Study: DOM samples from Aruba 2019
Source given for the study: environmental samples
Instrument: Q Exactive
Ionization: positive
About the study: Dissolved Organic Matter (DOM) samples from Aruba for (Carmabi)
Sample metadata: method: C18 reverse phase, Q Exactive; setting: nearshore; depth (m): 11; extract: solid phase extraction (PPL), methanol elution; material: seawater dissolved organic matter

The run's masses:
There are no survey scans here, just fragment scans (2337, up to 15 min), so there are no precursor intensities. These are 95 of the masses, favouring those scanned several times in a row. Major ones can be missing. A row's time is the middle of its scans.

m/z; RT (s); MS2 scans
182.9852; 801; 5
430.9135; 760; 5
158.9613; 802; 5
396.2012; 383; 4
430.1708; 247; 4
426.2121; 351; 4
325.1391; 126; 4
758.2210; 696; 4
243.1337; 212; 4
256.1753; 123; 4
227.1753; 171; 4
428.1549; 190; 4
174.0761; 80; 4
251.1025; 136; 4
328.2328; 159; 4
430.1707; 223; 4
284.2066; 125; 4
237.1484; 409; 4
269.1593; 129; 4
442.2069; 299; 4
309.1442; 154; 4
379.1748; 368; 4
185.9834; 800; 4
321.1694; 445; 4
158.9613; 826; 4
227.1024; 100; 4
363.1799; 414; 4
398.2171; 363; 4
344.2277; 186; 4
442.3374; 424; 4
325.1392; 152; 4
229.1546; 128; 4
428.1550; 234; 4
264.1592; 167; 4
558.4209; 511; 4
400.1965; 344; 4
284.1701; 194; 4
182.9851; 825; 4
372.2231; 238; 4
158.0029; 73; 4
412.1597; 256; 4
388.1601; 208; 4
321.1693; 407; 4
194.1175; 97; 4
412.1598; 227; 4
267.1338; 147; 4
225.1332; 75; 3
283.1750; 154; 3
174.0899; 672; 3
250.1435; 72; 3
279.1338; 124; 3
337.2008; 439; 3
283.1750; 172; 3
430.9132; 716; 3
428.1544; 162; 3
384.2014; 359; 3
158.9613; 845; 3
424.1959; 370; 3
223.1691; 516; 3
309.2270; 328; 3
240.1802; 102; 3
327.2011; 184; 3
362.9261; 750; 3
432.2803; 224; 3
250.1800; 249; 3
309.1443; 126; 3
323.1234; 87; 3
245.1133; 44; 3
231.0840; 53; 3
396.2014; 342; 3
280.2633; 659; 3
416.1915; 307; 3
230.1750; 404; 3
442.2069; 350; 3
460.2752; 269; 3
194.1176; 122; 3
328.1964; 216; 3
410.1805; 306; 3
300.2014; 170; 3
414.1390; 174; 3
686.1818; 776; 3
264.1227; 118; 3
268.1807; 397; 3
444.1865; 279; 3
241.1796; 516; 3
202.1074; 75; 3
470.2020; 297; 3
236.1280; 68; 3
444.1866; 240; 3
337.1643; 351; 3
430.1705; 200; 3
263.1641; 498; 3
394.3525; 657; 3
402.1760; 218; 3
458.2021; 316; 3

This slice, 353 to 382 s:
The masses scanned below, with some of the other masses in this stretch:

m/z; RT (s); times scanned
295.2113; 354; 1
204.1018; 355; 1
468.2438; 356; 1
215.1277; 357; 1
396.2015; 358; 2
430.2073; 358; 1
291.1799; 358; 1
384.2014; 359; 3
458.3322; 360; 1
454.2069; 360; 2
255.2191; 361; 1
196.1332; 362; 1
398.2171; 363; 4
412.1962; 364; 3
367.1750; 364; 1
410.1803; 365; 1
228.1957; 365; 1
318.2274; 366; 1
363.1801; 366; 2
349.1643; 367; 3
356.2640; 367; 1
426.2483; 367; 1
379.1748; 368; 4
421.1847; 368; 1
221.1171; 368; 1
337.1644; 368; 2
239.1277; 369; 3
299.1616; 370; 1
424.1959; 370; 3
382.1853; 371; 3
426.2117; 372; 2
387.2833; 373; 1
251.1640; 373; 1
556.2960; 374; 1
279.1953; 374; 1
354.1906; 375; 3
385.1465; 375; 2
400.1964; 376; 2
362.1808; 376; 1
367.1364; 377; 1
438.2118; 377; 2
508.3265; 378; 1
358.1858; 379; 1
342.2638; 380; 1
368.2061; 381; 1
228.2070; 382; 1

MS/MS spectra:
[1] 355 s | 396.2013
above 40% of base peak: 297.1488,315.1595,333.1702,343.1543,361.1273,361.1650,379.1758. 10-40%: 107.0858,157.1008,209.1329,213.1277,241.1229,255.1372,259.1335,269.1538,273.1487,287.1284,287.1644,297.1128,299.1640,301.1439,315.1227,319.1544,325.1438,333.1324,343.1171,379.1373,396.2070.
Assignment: Likely formula C20H26O7 ([M+NH4]+, ion C20H30NO7+). (p = 0.98).
Peak formulas, by exact mass:
379.1758 C20H27O7+ (loss of NH3)
361.1650 C20H25O6+ (loss of H2O + NH3)
343.1543 C20H23O5+ (loss of 2 H2O + NH3)
333.1702 C19H25O5+ (loss of CH5NO2)
325.1438 C20H21O4+
319.1544 C18H23O5+ (loss of C2H7NO2)
315.1595 C19H23O4+
315.1227 C18H19O5+
301.1439 C18H21O4+
299.1640 C19H23O3+
297.1488 C19H21O3+
297.1128 C18H17O4+
287.1644 C18H23O3+ (loss of C2H7NO4)
287.1284 C17H19O4+
273.1487 C17H21O3+ (loss of C3H9NO4)
269.1538 C18H21O2+
259.1335 C16H19O3+ (loss of C4H11NO4)
213.1277 C15H17O+ (loss of C5H13NO6)
209.1329 C16H17+
157.1008 C12H13+
107.0858 C8H11+

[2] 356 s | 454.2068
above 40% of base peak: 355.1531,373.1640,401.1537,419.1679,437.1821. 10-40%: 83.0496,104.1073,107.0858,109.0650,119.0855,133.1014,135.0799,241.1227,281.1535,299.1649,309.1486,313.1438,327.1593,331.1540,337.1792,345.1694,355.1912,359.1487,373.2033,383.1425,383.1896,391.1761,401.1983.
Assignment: Likely formula C22H28O9 ([M+NH4]+, ion C22H32NO9+). (p = 0.96).
Peak formulas, by exact mass:
437.1821 C22H29O9+ (loss of NH3)
391.1761 C21H27O7+ (loss of CH5NO2)
373.1640 C21H25O6+
359.1487 C20H23O6+
345.1694 C20H25O5+ (loss of C2H7NO4)
331.1540 C19H23O5+ (loss of C3H9NO4)
327.1593 C20H23O4+
313.1438 C19H21O4+
309.1486 C20H21O3+
299.1649 C19H23O3+ (loss of C3H9NO6)
281.1535 C19H21O2+
241.1227 C16H17O2+
135.0799 C9H11O+
133.1014 C10H13+
119.0855 C9H11+
109.0650 C7H9O+
107.0858 C8H11+
83.0496 C5H7O+

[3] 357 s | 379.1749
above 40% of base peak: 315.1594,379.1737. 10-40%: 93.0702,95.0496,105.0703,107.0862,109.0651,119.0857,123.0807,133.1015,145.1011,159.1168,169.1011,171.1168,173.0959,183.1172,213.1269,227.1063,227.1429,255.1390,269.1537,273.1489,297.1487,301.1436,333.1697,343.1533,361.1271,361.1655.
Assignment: Composition C20H27O7+; not identified further. (p = 1.00).
Peak formulas, by exact mass:
379.1737 C20H27O7+ (precursor)
361.1655 C20H25O6+ (loss of H2O)
343.1533 C20H23O5+ (loss of 2 H2O)
333.1697 C19H25O5+ (loss of CH2O2)
315.1594 C19H23O4+ (loss of CH2O2 + H2O)
301.1436 C18H21O4+ (loss of C2H6O3)
297.1487 C19H21O3+
273.1489 C17H21O3+ (loss of C3H6O4)
269.1537 C18H21O2+ (loss of C2H6O5)
255.1390 C17H19O2+ (loss of C3H8O5)
227.1429 C16H19O+ (loss of C4H8O6)
227.1063 C15H15O2+ (loss of C5H12O5)
213.1269 C15H17O+ (loss of C5H10O6)
183.1172 C14H15+ (loss of C6H12O7)
173.0959 C12H13O+
171.1168 C13H15+
169.1011 C13H13+
159.1168 C12H15+
145.1011 C11H13+
133.1015 C10H13+
123.0807 C8H11O+
119.0857 C9H11+
109.0651 C7H9O+
107.0862 C8H11+
105.0703 C8H9+
95.0496 C6H7O+
93.0702 C7H9+

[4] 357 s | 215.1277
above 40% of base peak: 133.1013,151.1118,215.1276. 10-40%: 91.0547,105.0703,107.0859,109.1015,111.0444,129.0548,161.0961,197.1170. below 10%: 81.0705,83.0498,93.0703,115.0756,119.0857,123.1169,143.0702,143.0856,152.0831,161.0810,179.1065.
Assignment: Tentatively the lipid FA 11:2;O2 (C11H18O4, [M+H]+). (p = 0.60).
Peak formulas, by exact mass:
215.1276 C11H19O4+ (precursor)
197.1170 C11H17O3+ (loss of H2O)
179.1065 C11H15O2+ (loss of 2 H2O)
161.0961 C11H13O+ (loss of 3 H2O)
161.0810 C7H13O4+ (loss of C4H6)
151.1118 C10H15O+ (loss of CH2O2 + H2O)
143.0856 C11H11+
143.0702 C7H11O3+ (loss of C4H8O)
133.1013 C10H13+
129.0548 C6H9O3+ (loss of C5H10O)
123.1169 C9H15+ (loss of C2H4O4)
119.0857 C9H11+
115.0756 C6H11O2+ (loss of C5H8O2)
111.0444 C6H7O2+ (loss of C5H12O2)
109.1015 C8H13+ (loss of C3H6O4)
107.0859 C8H11+ (loss of C3H8O4)
105.0703 C8H9+
93.0703 C7H9+ (loss of C4H10O4)
91.0547 C7H7+
83.0498 C5H7O+ (loss of C6H12O3)
81.0705 C6H9+ (loss of C5H10O4)

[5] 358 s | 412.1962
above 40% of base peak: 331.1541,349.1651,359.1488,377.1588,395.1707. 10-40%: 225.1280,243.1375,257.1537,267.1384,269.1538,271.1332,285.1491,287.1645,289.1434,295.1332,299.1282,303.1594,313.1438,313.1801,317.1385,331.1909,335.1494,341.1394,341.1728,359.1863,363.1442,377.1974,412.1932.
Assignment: Likely formula C20H26O8 ([M+NH4]+, ion C20H30NO8+). (p = 0.98).
Peak formulas, by exact mass:
412.1932 C20H30NO8+ (precursor)
395.1707 C20H27O8+ (loss of NH3)
377.1588 C20H25O7+ (loss of H2O + NH3)
363.1442 C19H23O7+
359.1488 C20H23O6+ (loss of 2 H2O + NH3)
349.1651 C19H25O6+ (loss of CH5NO2)
341.1394 C20H21O5+
335.1494 C18H23O6+ (loss of C2H7NO2)
331.1541 C19H23O5+
317.1385 C18H21O5+
313.1438 C19H21O4+
303.1594 C18H23O4+ (loss of C2H7NO4)
299.1282 C18H19O4+
295.1332 C19H19O3+
289.1434 C17H21O4+ (loss of C3H9NO4)
287.1645 C18H23O3+ (loss of C2H7NO5)
285.1491 C18H21O3+
271.1332 C17H19O3+
269.1538 C18H21O2+
267.1384 C18H19O2+
257.1537 C17H21O2+ (loss of C3H9NO6)
243.1375 C16H19O2+ (loss of C4H11NO6)
225.1280 C16H17O+

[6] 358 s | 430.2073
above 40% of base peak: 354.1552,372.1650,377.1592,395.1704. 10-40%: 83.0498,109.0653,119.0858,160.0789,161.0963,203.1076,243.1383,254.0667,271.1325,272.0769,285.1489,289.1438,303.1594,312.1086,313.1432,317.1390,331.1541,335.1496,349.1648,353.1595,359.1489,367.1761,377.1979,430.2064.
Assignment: Tentative composition C20H32NO9+. A better scan would help confirm this. (p = 0.88).
Peak formulas, by exact mass:
430.2064 C20H32NO9+ (precursor)
395.1704 C20H27O8+ (loss of H2O + NH3)
377.1592 C20H25O7+ (loss of 2 H2O + NH3)
372.1650 C17H26NO8+ (loss of C3H6O)
367.1761 C19H27O7+ (loss of CH5NO2)
359.1489 C20H23O6+
354.1552 C17H24NO7+ (loss of C3H8O2)
353.1595 C18H25O7+ (loss of C2H7NO2)
349.1648 C19H25O6+
335.1496 C18H23O6+
331.1541 C19H23O5+
317.1390 C18H21O5+
313.1432 C19H21O4+
312.1086 C14H18NO7+ (loss of C6H14O2)
303.1594 C18H23O4+
289.1438 C17H21O4+
285.1489 C18H21O3+
272.0769 C11H14NO7+ (loss of C9H18O2)
271.1325 C17H19O3+
254.0667 C11H12NO6+ (loss of C9H20O3)
203.1076 C13H15O2+
161.0963 C11H13O+
119.0858 C9H11+
109.0653 C7H9O+
83.0498 C5H7O+

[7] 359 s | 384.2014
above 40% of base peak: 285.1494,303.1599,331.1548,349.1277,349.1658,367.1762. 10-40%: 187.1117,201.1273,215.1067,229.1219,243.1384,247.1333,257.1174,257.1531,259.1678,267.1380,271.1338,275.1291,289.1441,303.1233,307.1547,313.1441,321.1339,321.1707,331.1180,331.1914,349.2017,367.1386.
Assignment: Likely formula C19H26O7 ([M+NH4]+, ion C19H30NO7+). (p = 0.95).
Peak formulas, by exact mass:
367.1762 C19H27O7+ (loss of NH3)
349.1658 C19H25O6+ (loss of H2O + NH3)
331.1548 C19H23O5+ (loss of 2 H2O + NH3)
321.1707 C18H25O5+ (loss of CH5NO2)
321.1339 C17H21O6+
313.1441 C19H21O4+
307.1547 C17H23O5+ (loss of C2H7NO2)
303.1599 C18H23O4+
303.1233 C17H19O5+
289.1441 C17H21O4+
285.1494 C18H21O3+
271.1338 C17H19O3+
267.1380 C18H19O2+
257.1531 C17H21O2+
257.1174 C16H17O3+
247.1333 C15H19O3+ (loss of C4H11NO4)
243.1384 C16H19O2+
201.1273 C14H17O+ (loss of C5H13NO6)
187.1117 C13H15O+ (loss of C6H15NO6)

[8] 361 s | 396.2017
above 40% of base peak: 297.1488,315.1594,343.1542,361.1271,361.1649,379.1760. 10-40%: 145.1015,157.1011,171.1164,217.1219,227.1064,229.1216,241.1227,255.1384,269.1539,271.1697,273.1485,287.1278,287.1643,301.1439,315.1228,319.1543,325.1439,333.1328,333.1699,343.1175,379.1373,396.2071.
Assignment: Likely formula C20H26O7 ([M+NH4]+, ion C20H30NO7+). (p = 0.97).
Peak formulas, by exact mass:
379.1760 C20H27O7+ (loss of NH3)
361.1649 C20H25O6+ (loss of H2O + NH3)
343.1542 C20H23O5+ (loss of 2 H2O + NH3)
333.1699 C19H25O5+ (loss of CH5NO2)
333.1328 C18H21O6+
325.1439 C20H21O4+
319.1543 C18H23O5+ (loss of C2H7NO2)
315.1594 C19H23O4+
315.1228 C18H19O5+
301.1439 C18H21O4+
297.1488 C19H21O3+
287.1643 C18H23O3+ (loss of C2H7NO4)
287.1278 C17H19O4+
273.1485 C17H21O3+ (loss of C3H9NO4)
271.1697 C18H23O2+ (loss of C2H7NO5)
269.1539 C18H21O2+
255.1384 C17H19O2+
229.1216 C15H17O2+ (loss of C5H13NO5)
217.1219 C14H17O2+ (loss of C6H13NO5)
171.1164 C13H15+
157.1011 C12H13+
145.1015 C11H13+

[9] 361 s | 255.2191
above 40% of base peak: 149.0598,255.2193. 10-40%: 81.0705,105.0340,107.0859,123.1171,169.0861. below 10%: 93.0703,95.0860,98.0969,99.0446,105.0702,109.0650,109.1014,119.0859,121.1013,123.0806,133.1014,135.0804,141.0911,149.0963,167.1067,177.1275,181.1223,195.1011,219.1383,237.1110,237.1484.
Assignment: Low-mass fragments fit 98.0969 C6H12N+.

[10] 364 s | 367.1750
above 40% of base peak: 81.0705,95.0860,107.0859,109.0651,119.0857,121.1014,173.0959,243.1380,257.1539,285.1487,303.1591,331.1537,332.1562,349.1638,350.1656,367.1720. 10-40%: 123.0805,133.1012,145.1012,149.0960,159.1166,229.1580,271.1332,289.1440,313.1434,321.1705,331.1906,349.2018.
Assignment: Appears at about the same time as scan 7, and the two masses fit one molecule, C19H26O7, as [M+NH4]+ there and [M+H]+ here. So this ion is probably C19H27O7+.
Peak formulas, by exact mass:
367.1720 C19H27O7+ (precursor)
331.1537 C19H23O5+ (loss of 2 H2O)
321.1705 C18H25O5+ (loss of CH2O2)
313.1434 C19H21O4+ (loss of 3 H2O)
303.1591 C18H23O4+ (loss of CH2O2 + H2O)
289.1440 C17H21O4+ (loss of C2H6O3)
285.1487 C18H21O3+
271.1332 C17H19O3+
257.1539 C17H21O2+ (loss of C2H6O5)
243.1380 C16H19O2+ (loss of C3H8O5)
229.1580 C16H21O+ (loss of C3H6O6)
173.0959 C12H13O+ (loss of C7H14O6)
159.1166 C12H15+
149.0960 C10H13O+
145.1012 C11H13+
133.1012 C10H13+
123.0805 C8H11O+
121.1014 C9H13+
119.0857 C9H11+
109.0651 C7H9O+
107.0859 C8H11+
95.0860 C7H11+
81.0705 C6H9+

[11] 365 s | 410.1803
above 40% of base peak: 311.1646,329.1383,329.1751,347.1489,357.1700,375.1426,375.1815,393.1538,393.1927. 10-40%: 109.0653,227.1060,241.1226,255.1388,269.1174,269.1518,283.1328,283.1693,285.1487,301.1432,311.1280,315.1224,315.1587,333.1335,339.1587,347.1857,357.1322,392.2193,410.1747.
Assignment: Likely formula C20H24O8 ([M+NH4]+, ion C20H28NO8+). (p = 0.94).
Peak formulas, by exact mass:
393.1538 C20H25O8+ (loss of NH3)
347.1489 C19H23O6+ (loss of CH5NO2)
333.1335 C18H21O6+ (loss of C2H7NO2)
329.1383 C19H21O5+
315.1587 C19H23O4+ (loss of CH5NO4)
315.1224 C18H19O5+
311.1280 C19H19O4+
301.1432 C18H21O4+ (loss of C2H7NO4)
285.1487 C18H21O3+ (loss of C2H7NO5)
283.1693 C19H23O2+ (loss of CH5NO6)
283.1328 C18H19O3+
269.1174 C17H17O3+
255.1388 C17H19O2+ (loss of C3H9NO6)
241.1226 C16H17O2+ (loss of C4H11NO6)
227.1060 C15H15O2+ (loss of C5H13NO6)
109.0653 C7H9O+

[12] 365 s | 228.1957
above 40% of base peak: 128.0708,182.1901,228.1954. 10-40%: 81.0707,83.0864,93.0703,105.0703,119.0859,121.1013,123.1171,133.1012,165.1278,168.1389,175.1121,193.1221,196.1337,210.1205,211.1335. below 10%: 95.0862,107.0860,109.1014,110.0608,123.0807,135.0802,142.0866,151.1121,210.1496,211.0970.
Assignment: Likely formula C13H25NO2 ([M+H]+, ion C13H26NO2+). (p = 0.90). Class: Carboxylic acids and derivatives.
Peak formulas, by exact mass:
228.1954 C13H26NO2+ (precursor)
182.1901 C12H24N+ (loss of CH2O2)
168.1389 C10H18NO+ (loss of C3H8O)
165.1278 C11H17O+
151.1121 C10H15O+
142.0866 C7H12NO2+ (loss of C6H14)
133.1012 C10H13+
128.0708 C6H10NO2+ (loss of C7H16)
123.1171 C9H15+ (loss of C4H11NO2)
123.0807 C8H11O+
121.1013 C9H13+
119.0859 C9H11+
110.0608 C6H8NO+
109.1014 C8H13+ (loss of C5H13NO2)
107.0860 C8H11+
105.0703 C8H9+
95.0862 C7H11+ (loss of C6H15NO2)
93.0703 C7H9+
83.0864 C6H11+ (loss of C7H15NO2)
81.0707 C6H9+ (loss of C7H17NO2)

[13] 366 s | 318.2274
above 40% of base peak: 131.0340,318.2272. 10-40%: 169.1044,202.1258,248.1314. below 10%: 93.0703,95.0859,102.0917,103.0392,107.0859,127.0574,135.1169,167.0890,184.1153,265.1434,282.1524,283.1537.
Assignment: Tentative composition C16H32NO5+. Another ion of the same compound would help confirm this. (p = 0.78).
Peak formulas, by exact mass:
318.2272 C16H32NO5+ (precursor)
135.1169 C10H15+
131.0340 C5H7O4+ (loss of C11H25NO)
107.0859 C8H11+
103.0392 C4H7O3+
102.0917 C5H12NO+
95.0859 C7H11+
93.0703 C7H9+

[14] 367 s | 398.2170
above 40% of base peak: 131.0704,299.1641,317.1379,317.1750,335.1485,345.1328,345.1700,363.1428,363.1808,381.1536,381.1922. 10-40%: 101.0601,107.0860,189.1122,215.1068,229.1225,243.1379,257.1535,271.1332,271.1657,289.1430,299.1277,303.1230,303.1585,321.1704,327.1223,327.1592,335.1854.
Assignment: Likely formula C20H28O7 ([M+NH4]+, ion C20H32NO7+). (p = 0.96).
Peak formulas, by exact mass:
381.1922 C20H29O7+ (loss of NH3)
363.1808 C20H27O6+ (loss of H2O + NH3)
345.1700 C20H25O5+ (loss of 2 H2O + NH3)
335.1854 C19H27O5+ (loss of CH5NO2)
335.1485 C18H23O6+
327.1592 C20H23O4+
321.1704 C18H25O5+ (loss of C2H7NO2)
317.1750 C19H25O4+
317.1379 C18H21O5+
303.1585 C18H23O4+
303.1230 C17H19O5+
299.1641 C19H23O3+
299.1277 C18H19O4+
289.1430 C17H21O4+
271.1332 C17H19O3+
257.1535 C17H21O2+
215.1068 C14H15O2+
189.1122 C9H17O4+
131.0704 C6H11O3+
107.0860 C8H11+
101.0601 C5H9O2+

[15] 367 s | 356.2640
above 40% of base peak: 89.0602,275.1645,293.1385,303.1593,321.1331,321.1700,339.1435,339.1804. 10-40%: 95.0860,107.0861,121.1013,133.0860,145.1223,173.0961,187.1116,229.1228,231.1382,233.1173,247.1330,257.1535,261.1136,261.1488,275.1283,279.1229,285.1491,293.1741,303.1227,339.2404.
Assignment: Likely formula C16H34O7 ([M+NH4]+, ion C16H38NO7+). Some main peaks are unassigned, so the spectrum may be mixed.

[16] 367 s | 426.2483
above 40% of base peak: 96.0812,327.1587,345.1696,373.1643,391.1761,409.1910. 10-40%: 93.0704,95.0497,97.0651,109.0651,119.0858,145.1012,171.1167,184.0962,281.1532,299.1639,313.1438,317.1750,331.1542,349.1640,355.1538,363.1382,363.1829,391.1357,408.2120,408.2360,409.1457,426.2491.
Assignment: Low-mass fragments fit 171.1167 C13H15+, 145.1012 C11H13+, 119.0858 C9H11+, 109.0651 C7H9O+, 97.0651 C6H9O+, 96.0812 C6H10N+, 95.0497 C6H7O+, 93.0704 C7H9+.

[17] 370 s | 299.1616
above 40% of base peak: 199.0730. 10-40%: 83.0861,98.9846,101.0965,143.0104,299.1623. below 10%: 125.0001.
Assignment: [M+H]+ of C12H27O6P; best candidate, uncertain: Bis(2-butoxyethyl) hydrogen phosphate, CCCCOCCOP(=O)(O)OCCOCCCC. (p = 0.60). Class: Organic phosphoric acids and derivatives.
Peak formulas, by exact mass:
299.1623 C12H28O6P+ (precursor)
199.0730 C6H16O5P+ (loss of C6H12O)
143.0104 C2H8O5P+ (loss of C10H20O)
125.0001 C2H6O4P+ (loss of C10H22O2)
101.0965 C6H13O+ (loss of C6H15O5P)
98.9846 H4O4P+
83.0861 C6H11+
Structure candidates for C12H27O6P [M+H]+, most likely first:
Bis(2-butoxyethyl) hydrogen phosphate, CCCCOCCOP(=O)(O)OCCOCCCC 60%
not listed 40%

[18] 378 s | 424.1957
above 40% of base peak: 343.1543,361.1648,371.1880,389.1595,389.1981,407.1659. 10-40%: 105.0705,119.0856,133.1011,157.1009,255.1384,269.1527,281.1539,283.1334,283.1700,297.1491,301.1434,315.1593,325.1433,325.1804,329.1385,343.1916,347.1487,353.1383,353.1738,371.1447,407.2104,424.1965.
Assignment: Likely formula C21H26O8 ([M+NH4]+, ion C21H30NO8+). (p = 0.91).
Peak formulas, by exact mass:
424.1965 C21H30NO8+ (precursor)
389.1595 C21H25O7+ (loss of H2O + NH3)
361.1648 C20H25O6+ (loss of CH5NO2)
353.1383 C21H21O5+
347.1487 C19H23O6+ (loss of C2H7NO2)
343.1543 C20H23O5+
329.1385 C19H21O5+
325.1433 C20H21O4+
315.1593 C19H23O4+ (loss of C2H7NO4)
301.1434 C18H21O4+ (loss of C3H9NO4)
297.1491 C19H21O3+
283.1700 C19H23O2+ (loss of C2H7NO6)
283.1334 C18H19O3+
281.1539 C19H21O2+
255.1384 C17H19O2+ (loss of C4H11NO6)
157.1009 C12H13+
133.1011 C10H13+
119.0856 C9H11+
105.0705 C8H9+

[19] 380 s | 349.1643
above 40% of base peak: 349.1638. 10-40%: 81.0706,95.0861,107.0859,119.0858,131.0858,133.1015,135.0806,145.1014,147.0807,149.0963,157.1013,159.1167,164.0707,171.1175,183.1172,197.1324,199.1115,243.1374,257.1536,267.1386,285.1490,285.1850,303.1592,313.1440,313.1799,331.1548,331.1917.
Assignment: Composition C19H25O6+; not identified further. (p = 1.00).
Peak formulas, by exact mass:
349.1638 C19H25O6+ (precursor)
331.1548 C19H23O5+ (loss of H2O)
313.1440 C19H21O4+ (loss of 2 H2O)
303.1592 C18H23O4+ (loss of CH2O2)
285.1490 C18H21O3+ (loss of CH2O2 + H2O)
267.1386 C18H19O2+
257.1536 C17H21O2+ (loss of C2H4O4)
243.1374 C16H19O2+ (loss of C3H6O4)
199.1115 C14H15O+ (loss of C5H10O5)
197.1324 C15H17+ (loss of C4H8O6)
183.1172 C14H15+ (loss of C5H10O6)
171.1175 C13H15+ (loss of C6H10O6)
159.1167 C12H15+ (loss of C7H10O6)
157.1013 C12H13+ (loss of C7H12O6)
149.0963 C10H13O+
147.0807 C10H11O+
145.1014 C11H13+
135.0806 C9H11O+
133.1015 C10H13+
131.0858 C10H11+
119.0858 C9H11+
107.0859 C8H11+
95.0861 C7H11+
81.0706 C6H9+

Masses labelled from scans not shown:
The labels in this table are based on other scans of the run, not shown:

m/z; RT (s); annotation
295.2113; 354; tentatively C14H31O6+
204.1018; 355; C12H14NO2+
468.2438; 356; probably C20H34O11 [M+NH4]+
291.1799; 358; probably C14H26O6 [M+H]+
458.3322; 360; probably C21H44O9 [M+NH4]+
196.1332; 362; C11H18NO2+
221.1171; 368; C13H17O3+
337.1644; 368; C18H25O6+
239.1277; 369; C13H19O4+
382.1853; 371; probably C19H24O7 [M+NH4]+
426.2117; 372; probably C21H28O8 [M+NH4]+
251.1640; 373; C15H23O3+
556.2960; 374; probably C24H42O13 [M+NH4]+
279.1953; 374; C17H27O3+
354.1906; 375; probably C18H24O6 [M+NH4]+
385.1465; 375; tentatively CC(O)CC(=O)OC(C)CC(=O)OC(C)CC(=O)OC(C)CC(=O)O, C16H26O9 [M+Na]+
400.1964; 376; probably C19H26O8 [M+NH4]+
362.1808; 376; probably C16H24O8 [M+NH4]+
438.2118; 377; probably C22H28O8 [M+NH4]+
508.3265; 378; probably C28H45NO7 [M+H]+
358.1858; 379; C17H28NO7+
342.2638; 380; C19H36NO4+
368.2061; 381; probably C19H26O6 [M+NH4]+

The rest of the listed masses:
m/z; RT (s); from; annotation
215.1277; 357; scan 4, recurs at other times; tentatively FA 11:2;O2, C11H18O4 [M+H]+ (perhaps background, or a peak's tail)
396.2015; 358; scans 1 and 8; probably C20H26O7 [M+NH4]+
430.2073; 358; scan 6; tentatively C20H32NO9+
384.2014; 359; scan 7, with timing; probably [M+NH4]+ of the molecule that gives 367.1750 (C19H26O7)
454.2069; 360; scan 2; probably C22H28O9 [M+NH4]+
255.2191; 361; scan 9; unassigned
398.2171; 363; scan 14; probably C20H28O7 [M+NH4]+
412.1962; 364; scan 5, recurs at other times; probably C20H26O8 [M+NH4]+ (perhaps background, or a peak's tail)
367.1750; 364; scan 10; probably C19H26O7 [M+H]+
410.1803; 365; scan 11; probably C20H24O8 [M+NH4]+
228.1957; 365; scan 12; probably C13H25NO2 [M+H]+
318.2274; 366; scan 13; tentatively C16H32NO5+
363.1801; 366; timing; probably [M+H-H2O]+ of the molecule that gives 398.2171 (C20H28O7)
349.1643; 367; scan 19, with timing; probably [M+H-H2O]+ of the molecule that gives 367.1750 (C19H26O7)
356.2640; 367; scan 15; probably C16H34O7 [M+NH4]+ (the spectrum may be mixed)
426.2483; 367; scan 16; unassigned
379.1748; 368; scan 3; C20H27O7+
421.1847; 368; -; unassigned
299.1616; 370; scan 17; tentatively Bis(2-butoxyethyl) hydrogen phosphate, C12H27O6P [M+H]+, usually a lab contaminant
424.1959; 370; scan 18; probably C21H26O8 [M+NH4]+
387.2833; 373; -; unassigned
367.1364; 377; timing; probably [M+Na]+ of the molecule that gives 362.1808 (C16H24O8)
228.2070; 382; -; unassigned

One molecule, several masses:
- At 363 s, 2 masses probably come from one molecule, C20H28O7: 398.2171 [M+NH4]+ and 363.1801 [M+H-H2O]+.
- At 364 s, 3 masses probably come from one molecule, C19H26O7: 367.1750 [M+H]+, 384.2014 [M+NH4]+ and 349.1643 [M+H-H2O]+.
- At 376 s, 2 masses probably come from one molecule, C16H24O8: 362.1808 [M+NH4]+ and 367.1364 [M+Na]+.